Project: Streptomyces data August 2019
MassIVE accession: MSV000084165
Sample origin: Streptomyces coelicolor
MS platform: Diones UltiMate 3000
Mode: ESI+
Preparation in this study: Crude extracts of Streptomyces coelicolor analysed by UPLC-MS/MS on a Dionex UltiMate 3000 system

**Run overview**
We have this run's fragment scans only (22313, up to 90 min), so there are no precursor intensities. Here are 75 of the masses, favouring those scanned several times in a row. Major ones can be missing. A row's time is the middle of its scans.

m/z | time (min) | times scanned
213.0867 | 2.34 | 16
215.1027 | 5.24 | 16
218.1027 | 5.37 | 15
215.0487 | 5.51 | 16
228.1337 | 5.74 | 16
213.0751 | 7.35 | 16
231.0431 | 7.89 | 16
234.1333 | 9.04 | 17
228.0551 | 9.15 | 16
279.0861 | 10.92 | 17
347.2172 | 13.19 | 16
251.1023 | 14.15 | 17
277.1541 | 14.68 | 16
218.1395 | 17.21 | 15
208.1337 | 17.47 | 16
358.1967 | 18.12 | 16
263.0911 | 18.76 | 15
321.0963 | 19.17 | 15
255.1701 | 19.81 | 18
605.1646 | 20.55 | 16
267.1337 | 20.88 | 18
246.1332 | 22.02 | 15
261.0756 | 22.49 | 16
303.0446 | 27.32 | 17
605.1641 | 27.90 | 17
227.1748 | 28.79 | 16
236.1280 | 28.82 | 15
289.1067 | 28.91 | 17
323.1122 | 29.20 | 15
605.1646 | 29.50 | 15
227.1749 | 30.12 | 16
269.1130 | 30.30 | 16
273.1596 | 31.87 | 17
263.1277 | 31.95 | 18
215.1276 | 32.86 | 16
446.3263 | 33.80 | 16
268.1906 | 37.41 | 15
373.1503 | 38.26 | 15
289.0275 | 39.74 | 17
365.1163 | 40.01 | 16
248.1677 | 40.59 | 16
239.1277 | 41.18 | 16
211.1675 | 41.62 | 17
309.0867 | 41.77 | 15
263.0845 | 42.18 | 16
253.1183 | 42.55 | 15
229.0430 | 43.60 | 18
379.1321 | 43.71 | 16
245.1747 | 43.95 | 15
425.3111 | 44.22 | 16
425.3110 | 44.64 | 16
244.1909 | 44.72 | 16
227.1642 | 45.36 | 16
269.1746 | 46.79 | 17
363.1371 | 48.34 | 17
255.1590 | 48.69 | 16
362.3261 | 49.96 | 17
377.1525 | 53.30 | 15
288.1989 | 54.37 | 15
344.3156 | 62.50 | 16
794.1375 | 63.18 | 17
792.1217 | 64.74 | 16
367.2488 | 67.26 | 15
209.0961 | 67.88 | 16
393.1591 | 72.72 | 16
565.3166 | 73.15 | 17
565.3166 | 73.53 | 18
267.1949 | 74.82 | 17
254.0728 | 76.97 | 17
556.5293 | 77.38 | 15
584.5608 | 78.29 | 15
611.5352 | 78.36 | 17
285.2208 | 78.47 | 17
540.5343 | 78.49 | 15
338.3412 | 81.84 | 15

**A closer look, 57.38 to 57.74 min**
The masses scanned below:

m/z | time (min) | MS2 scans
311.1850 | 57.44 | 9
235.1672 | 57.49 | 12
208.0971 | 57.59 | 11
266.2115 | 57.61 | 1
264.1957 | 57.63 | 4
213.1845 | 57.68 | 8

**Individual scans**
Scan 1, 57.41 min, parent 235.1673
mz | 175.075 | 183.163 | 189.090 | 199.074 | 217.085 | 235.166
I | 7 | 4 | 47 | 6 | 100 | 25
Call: Ion formula C13H24NaO2+; adduct and structure open. Another ion of the same compound would help confirm this. Much of the strong signal is not assigned to this ion.

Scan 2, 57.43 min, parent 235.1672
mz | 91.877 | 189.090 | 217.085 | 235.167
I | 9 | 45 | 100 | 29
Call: Ion formula C13H24NaO2+; adduct and structure open. Another ion of the same compound would help confirm this. Much of the strong signal is not assigned to this ion.

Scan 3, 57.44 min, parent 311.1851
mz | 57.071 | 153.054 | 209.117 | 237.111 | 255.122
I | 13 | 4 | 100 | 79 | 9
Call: C17H27O5+; most likely C17H26O5 as [M+H]+. No structure assigned. Confidence 0.82.
Peak assignments:
57.071: C4H9+
153.054: C8H9O3+
209.117: C12H17O3+
237.111: C13H17O4+ (C4H10O lost)
255.122: C13H19O5+ (C4H8 lost)

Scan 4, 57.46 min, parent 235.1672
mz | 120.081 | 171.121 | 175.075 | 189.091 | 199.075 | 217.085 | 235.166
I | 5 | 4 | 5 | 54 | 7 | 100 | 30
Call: Ion formula C13H24NaO2+; adduct and structure open. Another ion of the same compound would help confirm this. Much of the strong signal is not assigned to this ion.

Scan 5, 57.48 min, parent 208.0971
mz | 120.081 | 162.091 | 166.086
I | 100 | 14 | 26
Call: [M+H]+ of C11H13NO3; best candidate, uncertain: N-acetylphenylalanine, CC(=O)NC(Cc1ccccc1)C(=O)O. Confidence 0.61. Likely class: Carboxylic acids and derivatives.
Peak assignments:
120.081: C8H10N+ (C3H4O3 lost)
162.091: C10H12NO+ (CH2O2 lost)
166.086: C9H12NO2+ (C2H2O lost)
Ranked candidates for C11H13NO3 [M+H]+:
N-acetylphenylalanine, CC(=O)NC(Cc1ccccc1)C(=O)O, p=61%
not listed, p=39%

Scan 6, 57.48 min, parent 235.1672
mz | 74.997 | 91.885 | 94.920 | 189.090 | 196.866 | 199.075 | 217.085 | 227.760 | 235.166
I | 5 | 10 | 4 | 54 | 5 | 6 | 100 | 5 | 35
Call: Ion formula C13H24NaO2+; adduct and structure open. Another ion of the same compound would help confirm this. Much of the strong signal is not assigned to this ion.

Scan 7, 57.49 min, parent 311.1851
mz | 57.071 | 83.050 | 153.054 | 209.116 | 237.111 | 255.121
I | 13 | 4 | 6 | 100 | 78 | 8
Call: C17H27O5+; most likely C17H26O5 as [M+H]+. No structure assigned. A better scan would help confirm this. Confidence 0.78.
Peak assignments:
57.071: C4H9+
83.050: C5H7O+
153.054: C8H9O3+
209.116: C12H17O3+
237.111: C13H17O4+ (C4H10O lost)
255.121: C13H19O5+ (C4H8 lost)

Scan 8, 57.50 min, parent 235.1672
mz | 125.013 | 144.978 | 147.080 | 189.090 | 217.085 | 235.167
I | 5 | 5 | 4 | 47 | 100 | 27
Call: Ion formula C13H24NaO2+; adduct and structure open. Another ion of the same compound would help confirm this. Much of the strong signal is not assigned to this ion.

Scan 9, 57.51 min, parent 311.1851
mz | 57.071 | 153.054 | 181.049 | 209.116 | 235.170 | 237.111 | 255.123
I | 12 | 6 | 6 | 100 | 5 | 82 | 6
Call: C17H27O5+; most likely C17H26O5 as [M+H]+. No structure assigned. Confidence 0.82.
Peak assignments:
153.054: C8H9O3+
181.049: C9H9O4+
209.116: C12H17O3+
235.170: C15H23O2+ (C2H4O3 lost)
237.111: C13H17O4+ (C4H10O lost)
255.123: C13H19O5+ (C4H8 lost)

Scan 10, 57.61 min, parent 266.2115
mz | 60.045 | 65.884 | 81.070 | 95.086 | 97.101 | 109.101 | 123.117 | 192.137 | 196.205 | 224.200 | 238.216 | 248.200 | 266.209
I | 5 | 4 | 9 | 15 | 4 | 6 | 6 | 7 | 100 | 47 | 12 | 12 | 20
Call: Ion formula C16H28NO2+; adduct and structure open. Confidence 0.93.
Peak assignments:
60.045: C2H6NO+
81.070: C6H9+
95.086: C7H11+
97.101: C7H13+
109.101: C8H13+
123.117: C9H15+
192.137: C12H18NO+ (C4H10O lost)
196.205: C13H26N+ (C3H2O2 lost)
224.200: C14H26NO+ (C2H2O lost)
238.216: C15H28NO+ (CO lost)
248.200: C16H26NO+ (H2O lost)
266.209: C16H28NO2+ (precursor)

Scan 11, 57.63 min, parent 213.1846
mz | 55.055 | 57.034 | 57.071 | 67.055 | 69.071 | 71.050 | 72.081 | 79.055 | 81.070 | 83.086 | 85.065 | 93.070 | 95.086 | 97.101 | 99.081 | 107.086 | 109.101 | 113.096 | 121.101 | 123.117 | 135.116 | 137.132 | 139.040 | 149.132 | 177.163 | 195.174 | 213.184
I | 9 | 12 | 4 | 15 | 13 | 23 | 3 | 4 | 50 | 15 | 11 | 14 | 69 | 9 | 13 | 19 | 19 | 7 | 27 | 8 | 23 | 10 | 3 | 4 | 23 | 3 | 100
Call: Ion formula C13H25O2+; adduct and structure open. Confidence 1.00.
Peak assignments:
55.055: C4H7+
57.034: C3H5O+
57.071: C4H9+
67.055: C5H7+
69.071: C5H9+
71.050: C4H7O+
79.055: C6H7+
81.070: C6H9+
83.086: C6H11+
85.065: C5H9O+
93.070: C7H9+
95.086: C7H11+
97.101: C7H13+
99.081: C6H11O+
107.086: C8H11+
109.101: C8H13+
113.096: C7H13O+
123.117: C9H15+ (C4H10O2 lost)
135.116: C10H15+
137.132: C10H17+ (C3H8O2 lost)
149.132: C11H17+
177.163: C13H21+ (2 H2O lost)
195.174: C13H23O+ (H2O lost)
213.184: C13H25O2+ (precursor)

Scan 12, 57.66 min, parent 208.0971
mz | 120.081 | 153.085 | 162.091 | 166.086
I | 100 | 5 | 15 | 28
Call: Neutral formula C11H13NO3 ([M+H]+); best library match N-acetylphenylalanine, SMILES CC(=O)NC(Cc1ccccc1)C(=O)O. Class: Carboxylic acids and derivatives.
Peak assignments:
120.081: C8H10N+ phenylalanine immonium
162.091: C10H12NO+ (CH2O2 lost)
166.086: C9H12NO2+ (C2H2O lost)

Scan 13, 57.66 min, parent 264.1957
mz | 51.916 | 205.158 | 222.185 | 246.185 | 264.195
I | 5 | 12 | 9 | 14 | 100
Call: C16H26NO2+; most likely C16H25NO2 as [M+H]+. No structure assigned. Confidence 0.91.
Peak assignments:
205.158: C14H21O+ (C2H5NO lost)
222.185: C14H24NO+ (C2H2O lost)
246.185: C16H24NO+ (H2O lost)
264.195: C16H26NO2+ (precursor)
Ranked candidates for C16H25NO2 [M+H]+:
Fawcettimine, CC1CC2CC(=O)C3CCCN4CCCC23C4(O)C1, p=37%
Lycodoline, CC1CC2CC(=O)C3CCCN4CCCC2(O)C34C1, p=17%
Annofoline, CC1CC23C4CCCN2CCCC3C(CC4O)C1=O, p=5%
not listed, p=41%

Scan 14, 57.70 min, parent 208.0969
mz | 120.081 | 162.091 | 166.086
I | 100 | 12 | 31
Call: Neutral formula C11H13NO3 ([M+H]+); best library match N-acetylphenylalanine, SMILES CC(=O)NC(Cc1ccccc1)C(=O)O. No standard was run, so an isomer is possible. Belongs to Organic acids and derivatives > Carboxylic acids and derivatives.
Peak assignments:
120.081: C8H10N+ phenylalanine immonium
162.091: C10H12NO+ (CH2O2 lost)
166.086: C9H12NO2+ (C2H2O lost)

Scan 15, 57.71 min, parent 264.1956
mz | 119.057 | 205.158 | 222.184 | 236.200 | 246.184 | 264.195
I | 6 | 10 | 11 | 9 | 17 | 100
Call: C16H26NO2+; most likely C16H25NO2 as [M+H]+. No structure assigned. Confidence 0.82.
Peak assignments:
205.158: C14H21O+ (C2H5NO lost)
222.184: C14H24NO+ (C2H2O lost)
236.200: C15H26NO+ (CO lost)
246.184: C16H24NO+ (H2O lost)
264.195: C16H26NO2+ (precursor)

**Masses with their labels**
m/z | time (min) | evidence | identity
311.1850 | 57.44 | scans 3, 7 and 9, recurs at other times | probably C17H26O5 [M+H]+ (perhaps background, or a peak's tail)
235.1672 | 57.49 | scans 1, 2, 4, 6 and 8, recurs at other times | probably C13H24NaO2+ (the spectrum may be mixed) (perhaps background, or a peak's tail)
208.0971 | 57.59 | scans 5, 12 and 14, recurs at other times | putatively N-acetylphenylalanine, C11H13NO3 [M+H]+ (perhaps background, or a peak's tail)
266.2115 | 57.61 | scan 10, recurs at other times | C16H28NO2+ (perhaps background, or a peak's tail)
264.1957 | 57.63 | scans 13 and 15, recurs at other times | probably C16H25NO2 [M+H]+ (perhaps background, or a peak's tail)
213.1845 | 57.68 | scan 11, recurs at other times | C13H25O2+ (perhaps background, or a peak's tail)